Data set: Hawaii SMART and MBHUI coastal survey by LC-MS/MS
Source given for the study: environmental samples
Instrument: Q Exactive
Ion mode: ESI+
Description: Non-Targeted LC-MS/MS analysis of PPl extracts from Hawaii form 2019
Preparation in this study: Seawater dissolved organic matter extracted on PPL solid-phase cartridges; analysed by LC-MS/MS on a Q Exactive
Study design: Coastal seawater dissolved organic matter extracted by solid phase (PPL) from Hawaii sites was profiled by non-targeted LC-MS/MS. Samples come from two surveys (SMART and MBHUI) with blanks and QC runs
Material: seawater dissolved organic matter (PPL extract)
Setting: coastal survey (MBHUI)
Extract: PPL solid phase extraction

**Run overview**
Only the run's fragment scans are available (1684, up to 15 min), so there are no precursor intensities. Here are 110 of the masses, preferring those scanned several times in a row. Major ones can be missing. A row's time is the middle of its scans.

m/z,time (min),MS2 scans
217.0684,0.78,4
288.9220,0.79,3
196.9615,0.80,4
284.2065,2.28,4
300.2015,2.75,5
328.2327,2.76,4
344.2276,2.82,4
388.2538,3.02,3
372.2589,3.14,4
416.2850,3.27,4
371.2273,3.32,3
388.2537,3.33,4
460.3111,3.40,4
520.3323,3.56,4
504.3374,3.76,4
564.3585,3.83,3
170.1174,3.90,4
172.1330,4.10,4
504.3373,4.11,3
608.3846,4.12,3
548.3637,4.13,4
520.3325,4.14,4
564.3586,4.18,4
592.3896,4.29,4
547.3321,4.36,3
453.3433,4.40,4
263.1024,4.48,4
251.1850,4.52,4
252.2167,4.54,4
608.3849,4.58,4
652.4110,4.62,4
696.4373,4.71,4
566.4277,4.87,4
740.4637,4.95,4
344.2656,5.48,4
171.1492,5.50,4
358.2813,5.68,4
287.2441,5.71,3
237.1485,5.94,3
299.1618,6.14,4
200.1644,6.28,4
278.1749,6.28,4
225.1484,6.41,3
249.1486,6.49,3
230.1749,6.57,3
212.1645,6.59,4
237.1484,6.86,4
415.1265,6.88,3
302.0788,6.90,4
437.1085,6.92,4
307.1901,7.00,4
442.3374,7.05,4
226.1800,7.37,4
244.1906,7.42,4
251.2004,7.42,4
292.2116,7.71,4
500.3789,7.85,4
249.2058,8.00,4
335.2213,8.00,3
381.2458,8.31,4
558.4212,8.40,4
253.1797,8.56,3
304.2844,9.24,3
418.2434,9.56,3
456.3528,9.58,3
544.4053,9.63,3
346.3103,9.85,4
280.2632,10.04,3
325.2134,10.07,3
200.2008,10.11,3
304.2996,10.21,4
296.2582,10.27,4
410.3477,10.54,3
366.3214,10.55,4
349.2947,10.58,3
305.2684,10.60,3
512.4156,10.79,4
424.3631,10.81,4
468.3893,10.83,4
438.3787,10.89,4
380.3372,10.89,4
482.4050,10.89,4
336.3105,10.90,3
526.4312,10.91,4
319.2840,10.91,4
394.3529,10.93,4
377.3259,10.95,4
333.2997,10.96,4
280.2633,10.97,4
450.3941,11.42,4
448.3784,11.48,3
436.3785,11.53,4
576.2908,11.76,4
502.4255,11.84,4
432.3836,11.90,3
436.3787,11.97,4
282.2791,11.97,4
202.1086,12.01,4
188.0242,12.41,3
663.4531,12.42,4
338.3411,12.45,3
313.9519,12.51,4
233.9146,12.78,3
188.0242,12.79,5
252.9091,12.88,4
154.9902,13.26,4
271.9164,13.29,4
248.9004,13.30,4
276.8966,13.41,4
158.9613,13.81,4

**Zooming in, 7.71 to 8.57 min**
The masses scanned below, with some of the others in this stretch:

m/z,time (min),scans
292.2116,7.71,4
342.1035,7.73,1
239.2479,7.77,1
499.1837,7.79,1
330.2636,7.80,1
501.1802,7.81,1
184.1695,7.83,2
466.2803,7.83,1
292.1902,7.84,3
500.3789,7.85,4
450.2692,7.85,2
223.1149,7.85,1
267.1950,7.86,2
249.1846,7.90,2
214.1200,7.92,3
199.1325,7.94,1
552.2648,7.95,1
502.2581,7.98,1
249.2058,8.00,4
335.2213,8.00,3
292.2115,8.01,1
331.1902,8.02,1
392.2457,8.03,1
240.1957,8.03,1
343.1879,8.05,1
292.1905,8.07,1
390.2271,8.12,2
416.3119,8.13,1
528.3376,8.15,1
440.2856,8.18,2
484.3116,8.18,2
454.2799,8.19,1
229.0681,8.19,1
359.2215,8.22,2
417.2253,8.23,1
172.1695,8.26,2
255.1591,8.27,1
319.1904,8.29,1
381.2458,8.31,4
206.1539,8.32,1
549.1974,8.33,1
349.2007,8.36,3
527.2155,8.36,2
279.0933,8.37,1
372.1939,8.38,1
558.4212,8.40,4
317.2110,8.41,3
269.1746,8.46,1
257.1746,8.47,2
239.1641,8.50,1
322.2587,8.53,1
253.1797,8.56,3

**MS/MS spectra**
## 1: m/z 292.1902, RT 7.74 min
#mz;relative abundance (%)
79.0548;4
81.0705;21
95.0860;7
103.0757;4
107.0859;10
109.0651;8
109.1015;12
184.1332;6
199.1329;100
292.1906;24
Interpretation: Composition C17H26NO3+; not identified further. (p = 0.97).
Annotated peaks: 292.1906: C17H26NO3+ precursor; 199.1329: C11H19O3+ (loss of C6H7N); 184.1332: C10H18NO2+ (loss of C7H8O); 109.1015: C8H13+ (loss of C9H13NO3); 109.0651: C7H9O+ (loss of C10H17NO2); 107.0859: C8H11+ (loss of C9H15NO3); 103.0757: C5H11O2+ (loss of C12H15NO); 95.0860: C7H11+ (loss of C10H15NO3); 81.0705: C6H9+; 79.0548: C6H7+

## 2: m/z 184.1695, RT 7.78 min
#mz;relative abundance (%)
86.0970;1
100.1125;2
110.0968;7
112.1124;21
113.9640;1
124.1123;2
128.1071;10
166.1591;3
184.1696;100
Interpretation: Composition C11H22NO+; not identified further. (p = 1.00).
Annotated peaks: 184.1696: C11H22NO+ precursor; 166.1591: C11H20N+ (loss of H2O); 128.1071: C7H14NO+ (loss of C4H8); 124.1123: C8H14N+ (loss of C3H8O); 112.1124: C7H14N+ (loss of C4H8O); 110.0968: C7H12N+ (loss of C4H10O); 100.1125: C6H14N+ (loss of C5H8O); 86.0970: C5H12N+ (loss of C6H10O)

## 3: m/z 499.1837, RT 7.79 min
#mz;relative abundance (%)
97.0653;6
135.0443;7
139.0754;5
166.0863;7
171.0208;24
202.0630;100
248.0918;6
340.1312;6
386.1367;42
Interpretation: Ion C23H32ClN2O8+, likely [M+H]+ of C23H31ClN2O8; structure open. This ion alone may not settle the call. (p = 0.77).
Annotated peaks: 386.1367: C18H25ClNO6+ (loss of C5H7NO2); 340.1312: C17H23ClNO4+ (loss of C6H9NO4); 248.0918: C13H14NO4+; 202.0630: C9H13ClNO2+; 171.0208: C8H8ClO2+; 166.0863: C9H12NO2+; 139.0754: C8H11O2+; 135.0443: C8H7O2+; 97.0653: C6H9O+

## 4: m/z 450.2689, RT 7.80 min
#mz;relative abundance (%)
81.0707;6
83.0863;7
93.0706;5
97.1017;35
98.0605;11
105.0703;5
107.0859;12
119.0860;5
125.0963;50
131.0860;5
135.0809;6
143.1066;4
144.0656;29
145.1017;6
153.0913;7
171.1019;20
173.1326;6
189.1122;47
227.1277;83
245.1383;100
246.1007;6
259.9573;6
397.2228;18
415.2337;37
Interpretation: Composition C21H40NO9+; not identified further. (p = 1.00). Likely class: Glycerolipids.
Annotated peaks: 415.2337: C21H35O8+ (loss of H2O + NH3); 397.2228: C21H33O7+ (loss of 2 H2O + NH3); 245.1383: C12H21O5+; 227.1277: C12H19O4+; 189.1122: C9H17O4+; 173.1326: C13H17+; 171.1019: C9H15O3+; 153.0913: C9H13O2+; 145.1017: C11H13+; 143.1066: C8H15O2+; 135.0809: C9H11O+; 131.0860: C10H11+; 125.0963: C8H13O+; 119.0860: C9H11+; 107.0859: C8H11+; 105.0703: C8H9+; 97.1017: C7H13+; 93.0706: C7H9+; 83.0863: C6H11+; 81.0707: C6H9+

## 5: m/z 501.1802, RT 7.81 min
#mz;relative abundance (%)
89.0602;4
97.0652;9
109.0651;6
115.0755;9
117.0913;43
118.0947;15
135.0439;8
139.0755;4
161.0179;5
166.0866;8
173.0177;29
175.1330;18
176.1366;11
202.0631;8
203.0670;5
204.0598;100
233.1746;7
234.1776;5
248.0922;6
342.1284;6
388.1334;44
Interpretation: Small ions: 117.0913 C6H13O2+, 115.0755 C6H11O2+, 109.0651 C7H9O+, 97.0652 C6H9O+. Formula candidates: C24H29N4O6S+ 0.11. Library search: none.

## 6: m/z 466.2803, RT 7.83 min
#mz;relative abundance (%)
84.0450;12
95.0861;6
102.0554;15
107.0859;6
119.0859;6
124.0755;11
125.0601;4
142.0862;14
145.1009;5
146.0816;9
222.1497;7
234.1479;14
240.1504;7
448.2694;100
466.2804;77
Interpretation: Composition C25H40NO7+; not identified further. (p = 1.00).
Annotated peaks: 466.2804: C25H40NO7+ precursor; 448.2694: C25H38NO6+ (loss of H2O); 222.1497: C13H20NO2+; 146.0816: C6H12NO3+; 145.1009: C11H13+; 142.0862: C7H12NO2+; 125.0601: C7H9O2+; 124.0755: C7H10NO+; 119.0859: C9H11+; 107.0859: C8H11+; 102.0554: C4H8NO2+; 95.0861: C7H11+; 84.0450: C4H6NO+

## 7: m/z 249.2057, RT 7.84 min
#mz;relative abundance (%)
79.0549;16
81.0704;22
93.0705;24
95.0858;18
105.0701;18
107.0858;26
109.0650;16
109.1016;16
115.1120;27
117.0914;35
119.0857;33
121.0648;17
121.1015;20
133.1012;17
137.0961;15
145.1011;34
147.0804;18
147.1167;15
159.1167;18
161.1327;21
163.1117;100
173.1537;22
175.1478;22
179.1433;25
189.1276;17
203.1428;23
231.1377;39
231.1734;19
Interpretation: Ion formula probably C13H29O4+. A better scan would help confirm this.

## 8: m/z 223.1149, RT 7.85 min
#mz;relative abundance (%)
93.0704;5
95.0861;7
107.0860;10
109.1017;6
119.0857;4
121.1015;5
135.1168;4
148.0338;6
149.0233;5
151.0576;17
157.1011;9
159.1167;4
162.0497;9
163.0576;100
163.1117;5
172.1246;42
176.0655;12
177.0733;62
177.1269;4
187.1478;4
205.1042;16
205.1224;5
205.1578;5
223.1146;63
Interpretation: Ion C13H19OS+, likely [M+H]+ of C13H18OS; structure open. (p = 0.89).
Annotated peaks: 223.1146: C13H19OS+ precursor; 205.1042: C13H17S+ (loss of H2O); 177.0733: C11H13S+ (loss of C2H6O); 176.0655: C11H12S+•; 172.1246: C13H16+•; 163.1117: C11H15O+ (loss of C2H4S); 163.0576: C10H11S+ (loss of C3H8O); 159.1167: C12H15+ (loss of CH4OS); 157.1011: C12H13+; 151.0576: C9H11S+ (loss of C4H8O); 135.1168: C10H15+ (loss of C3H4OS); 121.1015: C9H13+ (loss of C4H6OS); 119.0857: C9H11+ (loss of C4H8OS); 109.1017: C8H13+ (loss of C5H6OS); 107.0860: C8H11+ (loss of C5H8OS); 95.0861: C7H11+ (loss of C6H8OS); 93.0704: C7H9+ (loss of C6H10OS)

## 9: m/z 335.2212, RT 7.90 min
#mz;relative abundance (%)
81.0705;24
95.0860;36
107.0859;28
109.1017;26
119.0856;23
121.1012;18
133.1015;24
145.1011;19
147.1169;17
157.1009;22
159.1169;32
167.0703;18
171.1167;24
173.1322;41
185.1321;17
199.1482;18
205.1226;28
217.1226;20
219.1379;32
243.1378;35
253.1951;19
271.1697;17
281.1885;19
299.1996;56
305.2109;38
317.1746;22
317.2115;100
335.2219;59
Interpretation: Ion C20H31O4+, likely [M+H]+ of C20H30O4; structure open. (p = 0.82).
Annotated peaks: 335.2219: C20H31O4+ precursor; 317.2115: C20H29O3+ (loss of H2O); 271.1697: C18H23O2+; 253.1951: C19H25+; 219.1379: C14H19O2+ (loss of C6H12O2); 217.1226: C14H17O2+ (loss of C6H14O2); 205.1226: C13H17O2+ (loss of C7H14O2); 199.1482: C15H19+ (loss of C5H12O4); 185.1321: C14H17+ (loss of C6H14O4); 173.1322: C13H17+ (loss of C7H14O4); 171.1167: C13H15+ (loss of C7H16O4); 167.0703: C9H11O3+ (loss of C11H20O); 159.1169: C12H15+ (loss of C8H16O4); 157.1009: C12H13+ (loss of C8H18O4); 147.1169: C11H15+ (loss of C9H16O4); 145.1011: C11H13+ (loss of C9H18O4); 133.1015: C10H13+; 121.1012: C9H13+; 119.0856: C9H11+; 109.1017: C8H13+; 107.0859: C8H11+; 95.0860: C7H11+; 81.0705: C6H9+

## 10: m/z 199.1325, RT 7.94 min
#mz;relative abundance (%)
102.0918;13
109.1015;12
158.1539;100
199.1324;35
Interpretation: Composition C11H19O3+; not identified further. A better scan would help confirm this. Much of the strong signal is not assigned to this ion.

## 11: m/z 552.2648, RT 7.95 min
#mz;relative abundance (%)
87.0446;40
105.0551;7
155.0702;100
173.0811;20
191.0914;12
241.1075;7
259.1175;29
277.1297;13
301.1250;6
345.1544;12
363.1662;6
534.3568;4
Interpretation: Likely CC(O)CC(=O)OC(C)CC(=O)OC(C)CC(=O)OC(C)CC(=O)OC(C)CC(=O)OC(C)CC(=O)O (C24H38O13, [M+NH4]+). (p = 0.76). Likely class: Carboxylic acids and derivatives.
Chance of each structure for C24H38O13 [M+NH4]+: CC(O)CC(=O)OC(C)CC(=O)OC(C)CC(=O)OC(C)CC(=O)OC(C)CC(=O)OC(C)CC(=O)O, p=76%; something else, p=24%
Annotated peaks: 363.1662: C16H27O9+ (loss of C8H15NO4); 345.1544: C16H25O8+; 277.1297: C12H21O7+; 259.1175: C12H19O6+; 241.1075: C12H17O5+; 191.0914: C8H15O5+; 173.0811: C8H13O4+; 155.0702: C8H11O3+; 105.0551: C4H9O3+; 87.0446: C4H7O2+

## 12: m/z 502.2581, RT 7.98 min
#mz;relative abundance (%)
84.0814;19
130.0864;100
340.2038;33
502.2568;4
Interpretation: Formula candidates: C31H36NO5+ 0.76. Top candidate: [M+H]+ of C31H35NO5. Assuming C31H36NO5+: fragments: 130.0864 C6H12NO2+, 84.0814 C5H10N+. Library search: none.

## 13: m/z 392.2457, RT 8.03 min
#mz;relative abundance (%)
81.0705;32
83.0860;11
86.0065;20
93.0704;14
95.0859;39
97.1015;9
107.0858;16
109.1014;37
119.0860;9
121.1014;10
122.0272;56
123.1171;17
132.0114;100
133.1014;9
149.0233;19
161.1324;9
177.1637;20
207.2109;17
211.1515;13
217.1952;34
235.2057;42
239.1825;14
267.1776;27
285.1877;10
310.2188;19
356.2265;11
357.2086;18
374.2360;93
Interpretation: Neutral losses: H2O to 374.2360, 2 H2O to 356.2265. Formula candidates: C19H38NO5S+ 0.80. Top candidate: [M+H]+ of C19H37NO5S. Assuming C19H38NO5S+: assigned product ions: 374.2360 C19H36NO4S+, 356.2265 C19H34NO3S+, 267.1776 C16H27OS+, 235.2057 C16H27O+, 217.1952 C16H25+, 211.1515 C13H23S+, 207.2109 C15H27+, 177.1637 C13H21+, 161.1324 C12H17+, 149.0233 C8H5O3+, 133.1014 C10H13+, 132.0114 C4H6NO2S+, 123.1171 C9H15+, 122.0272 C3H8NO2S+, 121.1014 C9H13+, 119.0860 C9H11+, 109.1014 C8H13+, 107.0858 C8H11+, 97.1015 C7H13+, 95.0859 C7H11+, 93.0704 C7H9+, 86.0065 C3H4NS+, 83.0860 C6H11+, 81.0705 C6H9+. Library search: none.

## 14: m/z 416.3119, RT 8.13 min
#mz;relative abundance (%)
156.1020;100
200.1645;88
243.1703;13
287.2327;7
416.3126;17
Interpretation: Small ions: 156.1020 C8H14NO2+. Formula candidates: C21H42N3O5+ 0.41. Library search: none.

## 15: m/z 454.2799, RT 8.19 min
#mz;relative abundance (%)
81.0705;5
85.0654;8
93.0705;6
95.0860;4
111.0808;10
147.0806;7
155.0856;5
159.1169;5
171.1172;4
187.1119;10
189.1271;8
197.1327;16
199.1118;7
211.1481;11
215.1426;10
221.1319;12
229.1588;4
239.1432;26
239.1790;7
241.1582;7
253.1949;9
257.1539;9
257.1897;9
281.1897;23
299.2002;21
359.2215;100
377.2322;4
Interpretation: Ion C24H40NO7+, likely [M+NH4]+ of C24H36O7; structure open.

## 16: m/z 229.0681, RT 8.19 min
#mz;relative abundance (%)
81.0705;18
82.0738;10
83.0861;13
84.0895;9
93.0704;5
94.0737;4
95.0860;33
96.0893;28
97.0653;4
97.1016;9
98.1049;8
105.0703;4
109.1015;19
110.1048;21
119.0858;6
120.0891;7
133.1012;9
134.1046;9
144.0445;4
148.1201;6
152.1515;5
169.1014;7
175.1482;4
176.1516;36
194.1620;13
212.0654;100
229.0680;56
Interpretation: Ion formula probably C14H13OS+.

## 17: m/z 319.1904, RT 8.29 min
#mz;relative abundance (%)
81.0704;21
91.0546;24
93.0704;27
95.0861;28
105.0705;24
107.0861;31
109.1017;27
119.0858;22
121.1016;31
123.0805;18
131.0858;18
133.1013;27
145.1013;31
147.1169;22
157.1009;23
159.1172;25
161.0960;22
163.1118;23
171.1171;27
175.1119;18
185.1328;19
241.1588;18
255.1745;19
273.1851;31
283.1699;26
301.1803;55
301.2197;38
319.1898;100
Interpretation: Composition C19H27O4+; not identified further. (p = 1.00).
Annotated peaks: 319.1898: C19H27O4+ precursor; 301.1803: C19H25O3+ (loss of H2O); 283.1699: C19H23O2+ (loss of 2 H2O); 273.1851: C18H25O2+ (loss of CH2O2); 255.1745: C18H23O+ (loss of CH2O2 + H2O); 241.1588: C17H21O+ (loss of C2H6O3); 185.1328: C14H17+ (loss of C5H10O4); 175.1119: C12H15O+ (loss of C7H12O3); 171.1171: C13H15+ (loss of C6H12O4); 163.1118: C11H15O+ (loss of C8H12O3); 161.0960: C11H13O+ (loss of C8H14O3); 159.1172: C12H15+ (loss of C7H12O4); 157.1009: C12H13+ (loss of C7H14O4); 147.1169: C11H15+ (loss of C8H12O4); 145.1013: C11H13+ (loss of C8H14O4); 133.1013: C10H13+ (loss of C9H14O4); 131.0858: C10H11+ (loss of C9H16O4); 123.0805: C8H11O+ (loss of C11H16O3); 121.1016: C9H13+ (loss of C10H14O4); 119.0858: C9H11+; 109.1017: C8H13+; 107.0861: C8H11+; 105.0705: C8H9+; 95.0861: C7H11+; 93.0704: C7H9+; 91.0546: C7H7+; 81.0704: C6H9+

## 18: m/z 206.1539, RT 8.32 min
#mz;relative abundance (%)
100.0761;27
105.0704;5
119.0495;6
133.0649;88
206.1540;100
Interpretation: Ion C13H20NO+, likely [M+H]+ of C13H19NO; structure open. (p = 0.99). Likely class: Benzene and substituted derivatives.
Annotated peaks: 206.1540: C13H20NO+ precursor; 133.0649: C9H9O+ (loss of C4H11N); 119.0495: C8H7O+ (loss of C5H13N); 105.0704: C8H9+ (loss of C5H11NO); 100.0761: C5H10NO+ (loss of C8H10)

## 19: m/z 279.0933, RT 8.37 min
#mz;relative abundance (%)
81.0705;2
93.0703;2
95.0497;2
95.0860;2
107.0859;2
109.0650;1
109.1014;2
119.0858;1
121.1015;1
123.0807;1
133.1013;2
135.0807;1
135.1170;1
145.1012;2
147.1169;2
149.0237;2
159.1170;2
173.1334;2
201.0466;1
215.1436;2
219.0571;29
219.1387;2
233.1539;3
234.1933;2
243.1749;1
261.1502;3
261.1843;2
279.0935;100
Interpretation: Composition C18H16OP+; not identified further.

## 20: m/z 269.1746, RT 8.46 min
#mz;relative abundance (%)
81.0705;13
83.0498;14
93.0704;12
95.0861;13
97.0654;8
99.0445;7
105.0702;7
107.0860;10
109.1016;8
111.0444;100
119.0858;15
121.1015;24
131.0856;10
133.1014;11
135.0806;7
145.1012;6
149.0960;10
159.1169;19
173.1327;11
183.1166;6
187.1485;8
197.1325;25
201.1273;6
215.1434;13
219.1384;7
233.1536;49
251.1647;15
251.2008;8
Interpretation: Ion C15H25O4+, likely [M+H]+ of C15H24O4; structure open. (p = 0.73).
Annotated peaks: 251.1647: C15H23O3+ (loss of H2O); 233.1536: C15H21O2+ (loss of 2 H2O); 219.1384: C14H19O2+; 215.1434: C15H19O+ (loss of 3 H2O); 201.1273: C14H17O+; 197.1325: C15H17+; 187.1485: C14H19+; 183.1166: C14H15+; 173.1327: C13H17+; 159.1169: C12H15+; 149.0960: C10H13O+ (loss of C5H12O3); 145.1012: C11H13+; 135.0806: C9H11O+ (loss of C6H14O3); 133.1014: C10H13+ (loss of C5H12O4); 131.0856: C10H11+; 121.1015: C9H13+ (loss of C6H12O4); 119.0858: C9H11+ (loss of C6H14O4); 111.0444: C6H7O2+ (loss of C9H18O2); 109.1016: C8H13+ (loss of C7H12O4); 107.0860: C8H11+ (loss of C7H14O4); 105.0702: C8H9+ (loss of C7H16O4); 99.0445: C5H7O2+ (loss of C10H18O2); 97.0654: C6H9O+ (loss of C9H16O3); 95.0861: C7H11+ (loss of C8H14O4); 93.0704: C7H9+ (loss of C8H16O4); 83.0498: C5H7O+ (loss of C10H18O3); 81.0705: C6H9+ (loss of C9H16O4)

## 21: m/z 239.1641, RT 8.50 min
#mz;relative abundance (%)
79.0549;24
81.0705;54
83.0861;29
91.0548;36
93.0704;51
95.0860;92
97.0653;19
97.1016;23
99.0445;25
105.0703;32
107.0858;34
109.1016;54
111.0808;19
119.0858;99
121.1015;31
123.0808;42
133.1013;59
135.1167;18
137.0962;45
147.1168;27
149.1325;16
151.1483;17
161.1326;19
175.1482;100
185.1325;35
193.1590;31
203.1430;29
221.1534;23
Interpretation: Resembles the [M+H-H2O]+ spectrum of Brassylic acid (O=C(O)CCCCCCCCCCCC(=O)O, m/z 227.1642); the precursor differs by +C. (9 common, 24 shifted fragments) Ion formula C14H23O3+. Treat the relationship as a lead only.
Annotated peaks: 221.1534: C14H21O2+ (loss of H2O); 203.1430: C14H19O+ (loss of 2 H2O); 193.1590: C13H21O+ (loss of CH2O2); 185.1325: C14H17+ (loss of 3 H2O); 175.1482: C13H19+ (loss of CH2O2 + H2O); 161.1326: C12H17+ (loss of C2H6O3); 149.1325: C11H17+ (loss of C3H6O3); 147.1168: C11H15+ (loss of C3H8O3); 137.0962: C9H13O+ (loss of C5H10O2); 135.1167: C10H15+ (loss of C4H8O3); 133.1013: C10H13+ (loss of C4H10O3); 123.0808: C8H11O+ (loss of C6H12O2); 121.1015: C9H13+ (loss of C5H10O3); 119.0858: C9H11+ (loss of C5H12O3); 111.0808: C7H11O+ (loss of C7H12O2); 109.1016: C8H13+ (loss of C6H10O3); 107.0858: C8H11+ (loss of C6H12O3); 105.0703: C8H9+ (loss of C6H14O3); 97.1016: C7H13+ (loss of C7H10O3); 97.0653: C6H9O+ (loss of C8H14O2); 95.0860: C7H11+ (loss of C7H12O3); 93.0704: C7H9+ (loss of C7H14O3); 91.0548: C7H7+ (loss of C7H16O3); 83.0861: C6H11+ (loss of C8H12O3); 81.0705: C6H9+ (loss of C8H14O3); 79.0549: C6H7+ (loss of C8H16O3)

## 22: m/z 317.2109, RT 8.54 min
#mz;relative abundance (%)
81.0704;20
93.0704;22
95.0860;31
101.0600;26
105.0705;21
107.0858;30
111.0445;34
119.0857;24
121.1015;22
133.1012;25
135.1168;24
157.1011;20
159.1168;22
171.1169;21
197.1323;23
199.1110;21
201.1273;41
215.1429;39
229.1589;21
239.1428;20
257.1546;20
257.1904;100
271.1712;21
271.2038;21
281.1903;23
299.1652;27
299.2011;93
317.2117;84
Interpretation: Composition C20H29O3+; not identified further. (p = 1.00).
Annotated peaks: 317.2117: C20H29O3+ precursor; 299.2011: C20H27O2+ (loss of H2O); 281.1903: C20H25O+ (loss of 2 H2O); 257.1904: C18H25O+ (loss of C2H4O2); 257.1546: C17H21O2+ (loss of C3H8O); 239.1428: C17H19O+; 229.1589: C16H21O+ (loss of C4H8O2); 215.1429: C15H19O+ (loss of C5H10O2); 201.1273: C14H17O+ (loss of C6H12O2); 197.1323: C15H17+ (loss of C5H12O3); 171.1169: C13H15+ (loss of C7H14O3); 159.1168: C12H15+ (loss of C8H14O3); 157.1011: C12H13+ (loss of C8H16O3); 135.1168: C10H15+ (loss of C10H14O3); 133.1012: C10H13+ (loss of C10H16O3); 121.1015: C9H13+ (loss of C11H16O3); 119.0857: C9H11+ (loss of C11H18O3); 111.0445: C6H7O2+; 107.0858: C8H11+; 105.0705: C8H9+; 101.0600: C5H9O2+; 95.0860: C7H11+; 93.0704: C7H9+; 81.0704: C6H9+

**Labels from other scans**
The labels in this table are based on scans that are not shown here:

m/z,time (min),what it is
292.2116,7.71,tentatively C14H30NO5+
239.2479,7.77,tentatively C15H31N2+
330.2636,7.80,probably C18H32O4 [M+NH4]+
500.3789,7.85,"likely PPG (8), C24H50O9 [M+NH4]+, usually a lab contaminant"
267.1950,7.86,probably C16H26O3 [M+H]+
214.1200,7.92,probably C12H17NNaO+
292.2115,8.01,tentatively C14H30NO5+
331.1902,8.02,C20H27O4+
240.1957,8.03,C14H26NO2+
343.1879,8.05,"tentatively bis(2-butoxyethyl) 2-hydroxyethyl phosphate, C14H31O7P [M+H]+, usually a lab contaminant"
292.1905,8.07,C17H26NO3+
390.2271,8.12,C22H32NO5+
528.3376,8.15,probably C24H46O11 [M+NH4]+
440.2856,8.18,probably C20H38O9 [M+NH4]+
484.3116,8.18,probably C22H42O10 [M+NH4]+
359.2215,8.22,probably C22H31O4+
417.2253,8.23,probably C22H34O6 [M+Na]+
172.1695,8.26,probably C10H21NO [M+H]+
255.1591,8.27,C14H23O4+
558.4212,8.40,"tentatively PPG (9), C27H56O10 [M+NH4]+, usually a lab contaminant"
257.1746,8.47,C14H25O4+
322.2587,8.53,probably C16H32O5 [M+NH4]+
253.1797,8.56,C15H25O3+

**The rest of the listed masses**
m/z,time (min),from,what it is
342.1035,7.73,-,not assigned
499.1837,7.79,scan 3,probably C23H31ClN2O8 [M+H]+
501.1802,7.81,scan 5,not assigned
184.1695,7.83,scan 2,C11H22NO+
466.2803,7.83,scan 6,C25H40NO7+
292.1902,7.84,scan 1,C17H26NO3+
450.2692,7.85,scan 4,C21H40NO9+
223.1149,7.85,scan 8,probably C13H18OS [M+H]+
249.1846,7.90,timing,probably [M+H-H2O]+ of the molecule that gives 267.1950 (C16H26O3)
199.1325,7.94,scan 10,probably C11H19O3+ (the spectrum may be mixed)
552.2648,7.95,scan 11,"likely CC(O)CC(=O)OC(C)CC(=O)OC(C)CC(=O)OC(C)CC(=O)OC(C)CC(=O)OC(C)CC(=O)O, C24H38O13 [M+NH4]+, usually a lab contaminant"
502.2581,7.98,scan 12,not assigned
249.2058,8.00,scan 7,tentatively C13H29O4+
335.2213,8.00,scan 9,probably C20H30O4 [M+H]+
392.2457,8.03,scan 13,not assigned
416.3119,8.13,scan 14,not assigned
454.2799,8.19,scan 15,probably C24H36O7 [M+NH4]+
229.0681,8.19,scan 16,tentatively C14H13OS+
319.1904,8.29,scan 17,C19H27O4+
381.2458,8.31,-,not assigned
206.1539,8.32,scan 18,probably C13H19NO [M+H]+
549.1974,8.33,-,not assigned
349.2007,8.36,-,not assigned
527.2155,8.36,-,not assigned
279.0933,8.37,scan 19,probably C18H16OP+
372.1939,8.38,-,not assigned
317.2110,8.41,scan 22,C20H29O3+
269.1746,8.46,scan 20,probably C15H24O4 [M+H]+
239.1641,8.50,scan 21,C14H23O3+

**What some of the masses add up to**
- At 7.86 min, 2 masses probably come from one molecule, C16H26O3: 267.1950 [M+H]+ and 249.1846 [M+H-H2O]+.